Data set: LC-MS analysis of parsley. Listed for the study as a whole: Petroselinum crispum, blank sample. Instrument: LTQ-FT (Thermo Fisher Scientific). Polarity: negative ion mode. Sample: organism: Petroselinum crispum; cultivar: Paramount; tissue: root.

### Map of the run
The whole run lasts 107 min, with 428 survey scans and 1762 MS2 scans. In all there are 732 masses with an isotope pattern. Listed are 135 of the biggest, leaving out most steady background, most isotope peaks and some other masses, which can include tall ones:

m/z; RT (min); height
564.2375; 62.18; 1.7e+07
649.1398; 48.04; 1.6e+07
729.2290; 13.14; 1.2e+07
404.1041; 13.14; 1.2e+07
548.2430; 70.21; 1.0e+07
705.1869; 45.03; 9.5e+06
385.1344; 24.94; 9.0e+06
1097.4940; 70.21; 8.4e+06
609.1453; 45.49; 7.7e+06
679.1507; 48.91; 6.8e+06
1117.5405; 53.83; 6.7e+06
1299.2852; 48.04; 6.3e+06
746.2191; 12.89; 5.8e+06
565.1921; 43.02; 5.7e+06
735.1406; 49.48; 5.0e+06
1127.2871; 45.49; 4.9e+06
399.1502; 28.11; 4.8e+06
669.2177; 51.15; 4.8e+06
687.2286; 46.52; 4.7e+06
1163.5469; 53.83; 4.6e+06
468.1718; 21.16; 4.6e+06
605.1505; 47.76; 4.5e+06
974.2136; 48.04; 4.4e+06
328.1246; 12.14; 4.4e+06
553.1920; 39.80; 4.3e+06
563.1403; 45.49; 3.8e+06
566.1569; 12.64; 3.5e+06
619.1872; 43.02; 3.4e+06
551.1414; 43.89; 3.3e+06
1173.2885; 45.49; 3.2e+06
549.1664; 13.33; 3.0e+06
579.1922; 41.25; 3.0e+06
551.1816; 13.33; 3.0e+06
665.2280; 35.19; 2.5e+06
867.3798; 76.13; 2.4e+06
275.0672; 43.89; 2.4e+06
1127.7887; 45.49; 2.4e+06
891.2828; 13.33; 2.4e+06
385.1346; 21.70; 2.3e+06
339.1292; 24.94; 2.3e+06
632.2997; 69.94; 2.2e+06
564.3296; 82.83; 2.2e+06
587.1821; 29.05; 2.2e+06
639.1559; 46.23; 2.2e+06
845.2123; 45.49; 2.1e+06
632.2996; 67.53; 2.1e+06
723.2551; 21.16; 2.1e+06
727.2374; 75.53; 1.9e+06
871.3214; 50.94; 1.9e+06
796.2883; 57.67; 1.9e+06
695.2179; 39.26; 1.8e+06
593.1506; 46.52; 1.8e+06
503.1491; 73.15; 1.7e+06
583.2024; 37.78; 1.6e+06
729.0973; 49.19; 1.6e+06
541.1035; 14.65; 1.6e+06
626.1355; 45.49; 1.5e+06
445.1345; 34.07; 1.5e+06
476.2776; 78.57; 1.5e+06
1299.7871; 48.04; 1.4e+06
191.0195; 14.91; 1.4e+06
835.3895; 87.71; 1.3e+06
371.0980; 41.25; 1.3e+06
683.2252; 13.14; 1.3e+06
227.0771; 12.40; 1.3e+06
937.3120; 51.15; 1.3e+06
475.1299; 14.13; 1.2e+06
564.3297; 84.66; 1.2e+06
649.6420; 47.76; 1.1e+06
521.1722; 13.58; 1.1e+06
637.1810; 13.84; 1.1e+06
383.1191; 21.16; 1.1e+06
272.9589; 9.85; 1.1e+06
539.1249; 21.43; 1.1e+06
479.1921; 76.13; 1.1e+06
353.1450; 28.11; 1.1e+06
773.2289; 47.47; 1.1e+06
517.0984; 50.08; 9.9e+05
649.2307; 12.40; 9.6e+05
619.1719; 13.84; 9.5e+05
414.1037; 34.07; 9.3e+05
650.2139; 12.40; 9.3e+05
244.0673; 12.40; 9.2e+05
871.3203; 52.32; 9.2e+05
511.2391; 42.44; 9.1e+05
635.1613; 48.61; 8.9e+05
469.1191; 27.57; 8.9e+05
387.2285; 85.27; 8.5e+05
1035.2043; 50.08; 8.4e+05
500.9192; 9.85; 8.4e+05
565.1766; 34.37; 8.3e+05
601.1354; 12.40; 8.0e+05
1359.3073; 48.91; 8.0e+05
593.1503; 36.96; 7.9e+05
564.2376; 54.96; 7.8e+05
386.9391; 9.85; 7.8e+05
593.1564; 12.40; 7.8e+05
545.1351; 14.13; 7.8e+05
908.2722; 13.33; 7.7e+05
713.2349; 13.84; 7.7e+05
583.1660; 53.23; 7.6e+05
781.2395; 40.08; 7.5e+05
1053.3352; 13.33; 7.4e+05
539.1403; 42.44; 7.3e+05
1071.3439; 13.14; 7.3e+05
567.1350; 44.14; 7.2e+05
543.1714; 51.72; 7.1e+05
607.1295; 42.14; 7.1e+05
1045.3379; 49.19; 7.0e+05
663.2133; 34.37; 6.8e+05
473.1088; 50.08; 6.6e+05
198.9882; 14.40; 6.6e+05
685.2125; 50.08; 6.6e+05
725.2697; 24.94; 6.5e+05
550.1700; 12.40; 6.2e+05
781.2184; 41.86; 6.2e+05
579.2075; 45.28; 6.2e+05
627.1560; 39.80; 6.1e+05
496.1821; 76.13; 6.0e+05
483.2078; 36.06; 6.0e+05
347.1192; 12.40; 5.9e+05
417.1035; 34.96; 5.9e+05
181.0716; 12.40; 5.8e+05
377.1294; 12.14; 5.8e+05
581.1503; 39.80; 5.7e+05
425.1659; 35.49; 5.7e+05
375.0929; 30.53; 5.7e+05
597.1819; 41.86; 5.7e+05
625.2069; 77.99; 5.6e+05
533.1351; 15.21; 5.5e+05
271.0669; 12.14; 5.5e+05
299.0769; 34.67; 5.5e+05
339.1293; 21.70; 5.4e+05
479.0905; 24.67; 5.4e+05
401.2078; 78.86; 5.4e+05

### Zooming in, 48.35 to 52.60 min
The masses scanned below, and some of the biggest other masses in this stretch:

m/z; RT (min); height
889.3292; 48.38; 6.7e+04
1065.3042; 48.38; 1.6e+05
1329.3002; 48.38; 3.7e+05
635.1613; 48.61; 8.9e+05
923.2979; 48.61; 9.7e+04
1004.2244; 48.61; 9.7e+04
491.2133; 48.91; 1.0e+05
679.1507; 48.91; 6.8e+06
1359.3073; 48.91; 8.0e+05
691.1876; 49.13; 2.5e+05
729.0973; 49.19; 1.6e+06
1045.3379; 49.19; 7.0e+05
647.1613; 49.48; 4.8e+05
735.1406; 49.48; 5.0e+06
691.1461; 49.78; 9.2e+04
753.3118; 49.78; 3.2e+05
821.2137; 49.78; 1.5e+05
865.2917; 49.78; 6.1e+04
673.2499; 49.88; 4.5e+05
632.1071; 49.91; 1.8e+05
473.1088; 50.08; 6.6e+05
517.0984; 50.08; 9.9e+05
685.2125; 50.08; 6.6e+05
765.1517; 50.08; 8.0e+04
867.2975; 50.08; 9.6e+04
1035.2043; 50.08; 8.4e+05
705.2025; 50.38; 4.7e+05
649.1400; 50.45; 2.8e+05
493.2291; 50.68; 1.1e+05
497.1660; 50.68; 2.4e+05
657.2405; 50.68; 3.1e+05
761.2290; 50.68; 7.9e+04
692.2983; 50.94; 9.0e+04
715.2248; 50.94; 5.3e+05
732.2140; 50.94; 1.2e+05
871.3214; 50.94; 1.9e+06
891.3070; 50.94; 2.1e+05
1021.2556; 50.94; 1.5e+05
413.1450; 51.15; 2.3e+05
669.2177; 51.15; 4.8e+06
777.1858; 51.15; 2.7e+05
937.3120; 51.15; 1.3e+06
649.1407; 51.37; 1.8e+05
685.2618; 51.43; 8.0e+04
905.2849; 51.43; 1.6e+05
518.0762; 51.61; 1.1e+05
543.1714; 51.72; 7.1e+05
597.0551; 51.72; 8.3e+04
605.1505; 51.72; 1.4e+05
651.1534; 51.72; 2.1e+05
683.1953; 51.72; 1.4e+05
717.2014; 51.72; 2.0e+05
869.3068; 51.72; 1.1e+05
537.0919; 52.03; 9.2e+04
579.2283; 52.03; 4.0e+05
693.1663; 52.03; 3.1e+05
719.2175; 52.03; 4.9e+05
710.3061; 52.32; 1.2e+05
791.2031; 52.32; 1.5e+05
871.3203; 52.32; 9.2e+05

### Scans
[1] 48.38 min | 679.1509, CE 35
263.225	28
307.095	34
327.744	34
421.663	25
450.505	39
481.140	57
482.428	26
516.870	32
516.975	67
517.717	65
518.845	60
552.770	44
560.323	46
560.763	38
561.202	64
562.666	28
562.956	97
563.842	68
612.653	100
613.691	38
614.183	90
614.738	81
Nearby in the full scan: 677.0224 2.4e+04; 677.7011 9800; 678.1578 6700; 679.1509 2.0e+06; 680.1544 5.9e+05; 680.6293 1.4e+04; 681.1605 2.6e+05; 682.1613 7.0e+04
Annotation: Best ion formula, uncertain: C30H31O18-. This scan alone may not settle the call. Much of the strong signal is not assigned to this ion.

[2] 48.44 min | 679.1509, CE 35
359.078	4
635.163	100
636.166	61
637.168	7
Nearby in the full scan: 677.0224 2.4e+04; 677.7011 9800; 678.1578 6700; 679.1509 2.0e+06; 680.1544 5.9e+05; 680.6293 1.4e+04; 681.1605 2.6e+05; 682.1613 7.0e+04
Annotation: Composition C30H31O18-; not identified further. Confidence 0.97.
Structure candidates for C30H32O18 [M-H]-, most likely first: Kaempferol 3-(6G-malonylneohesperidoside), CC1OC(OC2C(Oc3c(-c4ccc(O)cc4)oc4cc(O)cc(O)c4c3=O)OC(COC(=O)CC(=O)O)C(O)C2O)C(O)C(O)C1O, p=0.10; Luteolin 7-(6''-malonylneohesperidoside), CC1OC(OC2C(Oc3cc(O)c4c(=O)cc(-c5ccc(O)c(O)c5)oc4c3)OC(COC(=O)CC(=O)O)C(O)C2O)C(O)C(O)C1O, p=0.04; not listed, p=0.86
Assigned peaks: 635.163 C29H31O16- loss of CO2

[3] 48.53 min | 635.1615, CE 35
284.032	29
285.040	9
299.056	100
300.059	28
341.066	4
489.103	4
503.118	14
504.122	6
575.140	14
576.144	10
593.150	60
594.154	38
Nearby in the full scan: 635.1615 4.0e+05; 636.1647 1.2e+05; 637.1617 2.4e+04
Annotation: Composition C29H31O16-; not identified further. Confidence 1.00. Likely class: Flavonoids.
Assigned peaks: 593.150 C27H29O15- loss of C2H2O; 575.140 C27H27O14- loss of C2H4O2; 503.118 C24H23O12-; 489.103 C23H21O12-; 341.066 C18H13O7-; 299.056 C16H11O6-; 285.040 C15H9O6-; 284.032 C15H8O6-•

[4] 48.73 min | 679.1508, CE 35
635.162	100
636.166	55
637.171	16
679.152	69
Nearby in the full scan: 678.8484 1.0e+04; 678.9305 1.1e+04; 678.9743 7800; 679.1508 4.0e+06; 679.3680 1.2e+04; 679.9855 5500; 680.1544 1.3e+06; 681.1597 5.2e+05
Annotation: Composition C30H31O18-; not identified further. Confidence 0.97.
Structure candidates for C30H32O18 [M-H]-, most likely first: Kaempferol 3-(6G-malonylneohesperidoside), CC1OC(OC2C(Oc3c(-c4ccc(O)cc4)oc4cc(O)cc(O)c4c3=O)OC(COC(=O)CC(=O)O)C(O)C2O)C(O)C(O)C1O, p=0.10; Luteolin 7-(6''-malonylneohesperidoside), CC1OC(OC2C(Oc3cc(O)c4c(=O)cc(-c5ccc(O)c(O)c5)oc4c3)OC(COC(=O)CC(=O)O)C(O)C2O)C(O)C(O)C1O, p=0.04; not listed, p=0.86
Assigned peaks: 679.152 C30H31O18- precursor; 635.162 C29H31O16- loss of CO2

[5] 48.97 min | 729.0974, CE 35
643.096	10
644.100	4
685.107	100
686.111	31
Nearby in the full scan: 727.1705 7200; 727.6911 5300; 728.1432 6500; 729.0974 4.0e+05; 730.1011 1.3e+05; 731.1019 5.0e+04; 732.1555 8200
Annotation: Mass differences fit CO2 to 685.107, C3H2O3 to 643.096.

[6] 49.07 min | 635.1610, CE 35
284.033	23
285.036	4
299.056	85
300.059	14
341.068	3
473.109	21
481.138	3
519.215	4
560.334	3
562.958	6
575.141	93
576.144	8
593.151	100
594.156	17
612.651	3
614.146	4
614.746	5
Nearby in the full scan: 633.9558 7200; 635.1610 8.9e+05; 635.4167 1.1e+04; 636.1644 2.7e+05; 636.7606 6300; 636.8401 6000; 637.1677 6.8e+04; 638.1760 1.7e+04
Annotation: Composition C29H31O16-; not identified further. Confidence 1.00.
Assigned peaks: 593.151 C27H29O15- loss of C2H2O; 575.141 C27H27O14- loss of C2H4O2; 473.109 C23H21O11-; 299.056 C16H11O6-; 284.033 C15H8O6-•

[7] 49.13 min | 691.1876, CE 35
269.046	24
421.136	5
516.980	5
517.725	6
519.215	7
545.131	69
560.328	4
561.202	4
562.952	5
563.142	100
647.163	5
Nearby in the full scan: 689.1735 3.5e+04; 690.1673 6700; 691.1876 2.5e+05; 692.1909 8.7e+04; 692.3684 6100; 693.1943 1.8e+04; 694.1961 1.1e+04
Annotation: Best ion formula, uncertain: C32H35O17-. Confidence 0.81.
Assigned peaks: 647.163 C30H31O16- loss of C2H4O; 563.142 C26H27O14-; 545.131 C26H25O13-; 421.136 C17H25O12-; 269.046 C15H9O5-

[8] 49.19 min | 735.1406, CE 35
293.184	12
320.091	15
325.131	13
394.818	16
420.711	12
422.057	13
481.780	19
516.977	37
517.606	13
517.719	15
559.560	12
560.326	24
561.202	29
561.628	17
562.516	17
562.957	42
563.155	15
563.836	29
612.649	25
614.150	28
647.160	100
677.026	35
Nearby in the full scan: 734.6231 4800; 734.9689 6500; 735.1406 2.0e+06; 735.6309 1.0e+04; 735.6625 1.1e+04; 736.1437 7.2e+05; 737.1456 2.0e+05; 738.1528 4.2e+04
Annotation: Best ion formula, uncertain: C32H31O20-. Much of the strong signal is not assigned to this ion.

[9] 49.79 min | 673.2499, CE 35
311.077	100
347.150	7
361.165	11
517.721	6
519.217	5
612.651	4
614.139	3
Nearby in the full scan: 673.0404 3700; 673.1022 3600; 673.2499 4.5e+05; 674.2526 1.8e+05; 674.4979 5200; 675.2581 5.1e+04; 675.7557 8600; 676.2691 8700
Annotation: C34H41O14-; most likely C34H42O14 as [M-H]-. No structure assigned. Confidence 0.79.
Structure candidates for C34H42O14 [M-H]-, most likely first: COc1cc(CC(CO)C(CO)Cc2ccc(OC3OC(COC(=O)c4ccc(O)c(OC)c4)C(O)C(O)C3O)c(OC)c2)ccc1O, p=0.26; not listed, p=0.74
Assigned peaks: 361.165 C20H25O6-; 347.150 C19H23O6-; 311.077 C14H15O8-

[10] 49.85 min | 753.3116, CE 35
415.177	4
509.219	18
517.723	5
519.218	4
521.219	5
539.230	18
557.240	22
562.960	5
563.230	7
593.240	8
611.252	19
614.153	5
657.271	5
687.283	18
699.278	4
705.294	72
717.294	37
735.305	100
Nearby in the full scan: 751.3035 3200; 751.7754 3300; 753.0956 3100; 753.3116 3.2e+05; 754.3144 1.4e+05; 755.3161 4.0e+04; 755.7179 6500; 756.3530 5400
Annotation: Candidate ion formulas, none certain: C40H49O14-, score 0.85; C28H53N2O21-, score 0.09. The first would be C40H50O14 as [M-H]-. Assuming C40H49O14-: fragment formulas: 735.305 C40H47O13-, 717.294 C40H45O12-, 705.294 C39H45O12-, 699.278 C40H43O11-, 687.283 C39H43O11-, 657.271 C38H41O10-, 611.252 C33H39O11-, 593.240 C33H37O10-, 563.230 C32H35O9-, 557.240 C30H37O10-, 539.230 C30H35O9-, 521.219 C30H33O8-, 509.219 C29H33O8-, 415.177 C23H27O7-.

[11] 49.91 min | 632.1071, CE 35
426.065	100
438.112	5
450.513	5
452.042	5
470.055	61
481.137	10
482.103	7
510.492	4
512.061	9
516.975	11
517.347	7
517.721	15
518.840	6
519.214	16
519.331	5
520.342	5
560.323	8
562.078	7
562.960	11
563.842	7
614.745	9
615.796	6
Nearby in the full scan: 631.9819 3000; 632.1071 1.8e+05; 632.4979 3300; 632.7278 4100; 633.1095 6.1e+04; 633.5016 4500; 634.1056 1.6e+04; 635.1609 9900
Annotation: Mass differences fit C6H10O5 to 470.055. Candidate ion formulas, none certain: C28H28NO12P2-, score 0.22.

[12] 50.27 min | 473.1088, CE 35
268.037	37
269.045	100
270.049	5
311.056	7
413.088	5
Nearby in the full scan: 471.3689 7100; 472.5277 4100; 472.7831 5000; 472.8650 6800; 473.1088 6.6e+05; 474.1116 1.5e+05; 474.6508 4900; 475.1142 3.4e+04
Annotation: C23H21O11-; most likely C23H22O11 as [M-H]-. No structure assigned. Confidence 0.99.
Assigned peaks: 413.088 C21H17O9- loss of C2H4O2; 311.056 C17H11O6-; 269.045 C15H9O5-; 268.037 C15H8O5-•

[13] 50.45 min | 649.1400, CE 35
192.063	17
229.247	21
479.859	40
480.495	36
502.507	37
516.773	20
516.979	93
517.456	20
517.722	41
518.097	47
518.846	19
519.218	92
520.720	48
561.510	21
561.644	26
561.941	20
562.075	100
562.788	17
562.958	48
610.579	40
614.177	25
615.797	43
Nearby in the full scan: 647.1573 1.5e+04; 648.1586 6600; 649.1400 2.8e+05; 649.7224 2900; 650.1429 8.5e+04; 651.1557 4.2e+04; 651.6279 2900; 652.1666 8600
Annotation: Best ion formula, uncertain: C29H29O17-. Much of the strong signal is not assigned to this ion.

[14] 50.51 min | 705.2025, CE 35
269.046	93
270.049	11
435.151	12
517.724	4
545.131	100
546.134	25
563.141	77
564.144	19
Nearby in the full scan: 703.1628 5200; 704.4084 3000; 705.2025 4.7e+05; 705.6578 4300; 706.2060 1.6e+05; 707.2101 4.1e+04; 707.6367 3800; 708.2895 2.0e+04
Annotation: C33H37O17-; most likely C33H38O17 as [M-H]-. No structure assigned. Confidence 0.89.
Assigned peaks: 563.141 C26H27O14-; 545.131 C26H25O13-; 435.151 C18H27O12-; 269.046 C15H9O5-

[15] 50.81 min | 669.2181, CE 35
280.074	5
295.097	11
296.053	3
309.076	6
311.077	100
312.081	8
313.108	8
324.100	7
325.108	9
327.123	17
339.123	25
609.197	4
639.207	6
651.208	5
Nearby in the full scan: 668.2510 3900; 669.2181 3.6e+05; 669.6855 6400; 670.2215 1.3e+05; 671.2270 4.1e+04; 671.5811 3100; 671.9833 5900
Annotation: C34H37O14-; most likely C34H38O14 as [M-H]-. No structure assigned. Confidence 0.86.
Assigned peaks: 651.208 C34H35O13- loss of H2O; 639.207 C33H35O13- loss of CH2O; 609.197 C32H33O12- loss of C2H4O2; 339.123 C20H19O5-; 327.123 C19H19O5-; 325.108 C19H17O5-; 313.108 C18H17O5-; 311.077 C14H15O8-; 309.076 C18H13O5-; 295.097 C18H15O4-

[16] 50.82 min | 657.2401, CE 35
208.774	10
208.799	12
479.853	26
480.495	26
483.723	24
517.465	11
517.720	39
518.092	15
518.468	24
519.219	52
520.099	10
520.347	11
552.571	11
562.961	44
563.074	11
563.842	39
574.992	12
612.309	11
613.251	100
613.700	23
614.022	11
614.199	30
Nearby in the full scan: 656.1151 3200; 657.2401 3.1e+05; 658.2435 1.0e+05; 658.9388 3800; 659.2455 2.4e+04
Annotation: Best ion formula, uncertain: C30H41O16-. Much of the strong signal is not assigned to this ion.

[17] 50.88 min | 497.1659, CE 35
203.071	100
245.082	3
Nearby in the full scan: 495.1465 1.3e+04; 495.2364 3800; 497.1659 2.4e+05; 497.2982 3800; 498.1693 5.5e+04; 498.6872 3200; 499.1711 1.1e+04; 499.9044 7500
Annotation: Composition C23H29O12-; not identified further. Confidence 0.97.
Assigned peaks: 203.071 C12H11O3-

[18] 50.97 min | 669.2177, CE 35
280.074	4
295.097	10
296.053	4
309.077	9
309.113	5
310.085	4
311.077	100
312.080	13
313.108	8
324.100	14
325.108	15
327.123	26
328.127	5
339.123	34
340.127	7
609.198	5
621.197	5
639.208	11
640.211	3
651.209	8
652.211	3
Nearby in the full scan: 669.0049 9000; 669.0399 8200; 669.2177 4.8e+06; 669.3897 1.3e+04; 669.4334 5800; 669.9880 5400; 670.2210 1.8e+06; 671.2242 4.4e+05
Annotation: C34H37O14-; most likely C34H38O14 as [M-H]-. No structure assigned. Confidence 0.86.
Assigned peaks: 651.209 C34H35O13- loss of H2O; 639.208 C33H35O13- loss of CH2O; 621.197 C33H33O12- loss of CH4O2; 609.198 C32H33O12- loss of C2H4O2; 339.123 C20H19O5-; 327.123 C19H19O5-; 325.108 C19H17O5-; 324.100 C19H16O5-•; 313.108 C18H17O5-; 311.077 C14H15O8-; 309.113 C19H17O4-; 309.077 C18H13O5-; 295.097 C18H15O4-

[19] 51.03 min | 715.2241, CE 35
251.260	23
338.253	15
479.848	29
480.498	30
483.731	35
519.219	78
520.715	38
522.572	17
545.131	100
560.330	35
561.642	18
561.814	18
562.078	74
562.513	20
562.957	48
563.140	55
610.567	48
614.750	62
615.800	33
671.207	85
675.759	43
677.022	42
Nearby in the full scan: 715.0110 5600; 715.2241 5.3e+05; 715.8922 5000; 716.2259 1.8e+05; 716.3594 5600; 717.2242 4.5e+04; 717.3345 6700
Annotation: Best ion formula, uncertain: C35H39O16-. This ion alone may not settle the call. Much of the strong signal is not assigned to this ion.

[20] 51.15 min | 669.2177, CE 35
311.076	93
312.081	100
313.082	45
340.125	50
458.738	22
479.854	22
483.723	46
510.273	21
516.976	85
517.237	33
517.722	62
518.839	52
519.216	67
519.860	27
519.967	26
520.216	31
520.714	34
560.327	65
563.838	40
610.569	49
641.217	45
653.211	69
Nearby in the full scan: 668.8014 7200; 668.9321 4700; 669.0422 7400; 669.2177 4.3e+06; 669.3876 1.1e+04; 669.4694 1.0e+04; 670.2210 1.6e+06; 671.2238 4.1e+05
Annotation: Composition C34H37O14-; not identified further. This scan alone may not settle the call. Much of the strong signal is not assigned to this ion.

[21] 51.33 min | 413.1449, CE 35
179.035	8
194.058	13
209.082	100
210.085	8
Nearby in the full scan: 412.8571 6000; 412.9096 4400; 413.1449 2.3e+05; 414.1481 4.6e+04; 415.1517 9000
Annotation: C19H25O10-; most likely C19H26O10 as [M-H]-. No structure assigned. Confidence 0.94.
Assigned peaks: 209.082 C11H13O4-; 194.058 C10H10O4-•; 179.035 C9H7O4-

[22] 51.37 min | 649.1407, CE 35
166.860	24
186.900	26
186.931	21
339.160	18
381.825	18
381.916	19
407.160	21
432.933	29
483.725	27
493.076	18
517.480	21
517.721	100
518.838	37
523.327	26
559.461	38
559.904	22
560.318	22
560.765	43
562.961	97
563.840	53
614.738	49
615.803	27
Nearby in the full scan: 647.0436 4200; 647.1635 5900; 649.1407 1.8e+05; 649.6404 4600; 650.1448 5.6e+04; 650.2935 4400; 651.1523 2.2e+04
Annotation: Best ion formula, uncertain: C29H29O17-. Much of the strong signal is not assigned to this ion.

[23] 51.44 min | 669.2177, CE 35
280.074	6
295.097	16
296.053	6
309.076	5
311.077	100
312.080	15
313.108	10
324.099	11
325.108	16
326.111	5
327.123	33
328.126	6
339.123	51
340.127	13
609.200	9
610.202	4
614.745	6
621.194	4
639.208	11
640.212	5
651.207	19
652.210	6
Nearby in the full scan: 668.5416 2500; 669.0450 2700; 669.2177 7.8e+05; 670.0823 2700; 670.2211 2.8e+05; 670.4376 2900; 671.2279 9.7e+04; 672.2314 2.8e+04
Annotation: C34H37O14-; most likely C34H38O14 as [M-H]-. No structure assigned. Confidence 0.86.
Assigned peaks: 651.207 C34H35O13- loss of H2O; 639.208 C33H35O13- loss of CH2O; 609.200 C32H33O12- loss of C2H4O2; 339.123 C20H19O5-; 327.123 C19H19O5-; 325.108 C19H17O5-; 324.099 C19H16O5-•; 313.108 C18H17O5-; 311.077 C14H15O8-; 309.076 C18H13O5-; 295.097 C18H15O4-

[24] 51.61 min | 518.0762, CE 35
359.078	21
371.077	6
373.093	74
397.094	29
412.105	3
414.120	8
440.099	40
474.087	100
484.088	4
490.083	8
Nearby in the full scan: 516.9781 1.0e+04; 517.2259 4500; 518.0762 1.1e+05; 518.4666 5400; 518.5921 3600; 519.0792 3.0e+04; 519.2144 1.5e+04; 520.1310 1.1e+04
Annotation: Mass differences fit CO2 to 474.087. Candidate ion formulas, none certain: C23H20NO11S-, score 0.87. The first would be C23H21NO11S as [M-H]-. Assuming C23H20NO11S-: assigned product ions: 490.083 C22H20NO10S-, 484.088 C23H18NO11-, 474.087 C22H20NO9S-, 440.099 C22H18NO9-, 414.120 C21H20NO8-, 397.094 C21H17O8-, 373.093 C19H17O8-, 371.077 C19H15O8-, 359.078 C18H15O8-.

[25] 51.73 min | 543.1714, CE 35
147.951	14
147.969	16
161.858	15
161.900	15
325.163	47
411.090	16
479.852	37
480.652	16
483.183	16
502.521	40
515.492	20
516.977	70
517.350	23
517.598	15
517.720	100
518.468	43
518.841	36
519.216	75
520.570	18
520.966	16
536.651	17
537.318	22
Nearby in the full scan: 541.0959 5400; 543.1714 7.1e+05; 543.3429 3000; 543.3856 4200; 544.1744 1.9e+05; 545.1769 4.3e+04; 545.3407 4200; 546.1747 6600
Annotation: Best ion formula, uncertain: C24H31O14-. This scan alone may not settle the call. Much of the strong signal is not assigned to this ion.

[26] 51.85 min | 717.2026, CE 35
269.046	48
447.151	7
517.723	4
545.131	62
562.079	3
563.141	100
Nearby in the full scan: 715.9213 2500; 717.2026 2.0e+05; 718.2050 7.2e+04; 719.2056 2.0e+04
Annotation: Candidate ion formulas, none certain: C34H37O17-, score 0.85. The first would be C34H38O17 as [M-H]-. Assuming C34H37O17-: peaks explained: 563.141 C26H27O14-, 545.131 C26H25O13-, 447.151 C19H27O12-, 269.046 C15H9O5-.

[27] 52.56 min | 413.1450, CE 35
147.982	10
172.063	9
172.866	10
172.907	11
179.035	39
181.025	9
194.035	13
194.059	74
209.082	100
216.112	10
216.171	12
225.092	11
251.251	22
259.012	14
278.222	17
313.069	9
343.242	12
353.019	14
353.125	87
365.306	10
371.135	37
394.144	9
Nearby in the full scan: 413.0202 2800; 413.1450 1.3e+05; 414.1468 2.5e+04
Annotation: Best ion formula, uncertain: C19H25O10-. Confidence 0.80.
Assigned peaks: 371.135 C17H23O9- loss of C2H2O; 353.125 C17H21O8- loss of C2H4O2; 225.092 C15H13O2-; 209.082 C11H13O4-; 194.059 C10H10O4-•; 179.035 C9H7O4-

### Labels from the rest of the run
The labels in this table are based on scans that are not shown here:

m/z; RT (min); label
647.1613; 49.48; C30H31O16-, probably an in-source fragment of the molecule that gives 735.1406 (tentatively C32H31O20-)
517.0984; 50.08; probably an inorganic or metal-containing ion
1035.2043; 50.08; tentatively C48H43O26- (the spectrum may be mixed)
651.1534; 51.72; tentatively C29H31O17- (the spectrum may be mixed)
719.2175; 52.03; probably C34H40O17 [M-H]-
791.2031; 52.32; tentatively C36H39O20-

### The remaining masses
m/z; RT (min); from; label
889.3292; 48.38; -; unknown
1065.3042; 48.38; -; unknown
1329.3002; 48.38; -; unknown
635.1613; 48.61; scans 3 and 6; C29H31O16-
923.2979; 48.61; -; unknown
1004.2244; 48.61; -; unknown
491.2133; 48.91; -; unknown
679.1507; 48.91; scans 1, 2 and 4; tentatively C30H31O18- (the spectrum may be mixed)
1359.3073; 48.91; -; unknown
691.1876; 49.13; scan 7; tentatively C32H35O17-
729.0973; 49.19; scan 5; unknown
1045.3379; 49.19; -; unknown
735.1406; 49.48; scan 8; tentatively C32H31O20- (the spectrum may be mixed)
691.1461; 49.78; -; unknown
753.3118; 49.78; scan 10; unknown
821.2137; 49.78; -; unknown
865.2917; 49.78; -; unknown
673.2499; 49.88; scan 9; probably C34H42O14 [M-H]-
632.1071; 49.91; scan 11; unknown
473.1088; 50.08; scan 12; probably C23H22O11 [M-H]-
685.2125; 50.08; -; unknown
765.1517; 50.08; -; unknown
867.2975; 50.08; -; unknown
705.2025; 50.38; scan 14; probably C33H38O17 [M-H]-
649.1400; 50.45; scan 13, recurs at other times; tentatively C29H29O17- (the spectrum may be mixed) (perhaps background, or a peak's tail)
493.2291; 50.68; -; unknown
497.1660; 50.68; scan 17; C23H29O12-
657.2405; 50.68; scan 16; tentatively C30H41O16- (the spectrum may be mixed)
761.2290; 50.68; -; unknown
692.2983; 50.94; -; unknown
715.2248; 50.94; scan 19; tentatively C35H39O16- (the spectrum may be mixed)
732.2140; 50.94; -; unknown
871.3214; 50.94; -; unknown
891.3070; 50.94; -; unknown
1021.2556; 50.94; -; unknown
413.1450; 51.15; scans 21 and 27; probably C19H26O10 [M-H]-
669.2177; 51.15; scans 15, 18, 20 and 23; probably C34H38O14 [M-H]-
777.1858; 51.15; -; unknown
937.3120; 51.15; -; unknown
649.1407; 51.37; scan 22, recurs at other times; tentatively C29H29O17- (the spectrum may be mixed) (perhaps background, or a peak's tail)
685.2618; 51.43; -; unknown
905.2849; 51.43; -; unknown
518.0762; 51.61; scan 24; unknown
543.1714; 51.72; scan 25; tentatively C24H31O14- (the spectrum may be mixed)
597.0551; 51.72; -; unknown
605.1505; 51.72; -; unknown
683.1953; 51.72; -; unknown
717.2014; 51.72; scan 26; unknown
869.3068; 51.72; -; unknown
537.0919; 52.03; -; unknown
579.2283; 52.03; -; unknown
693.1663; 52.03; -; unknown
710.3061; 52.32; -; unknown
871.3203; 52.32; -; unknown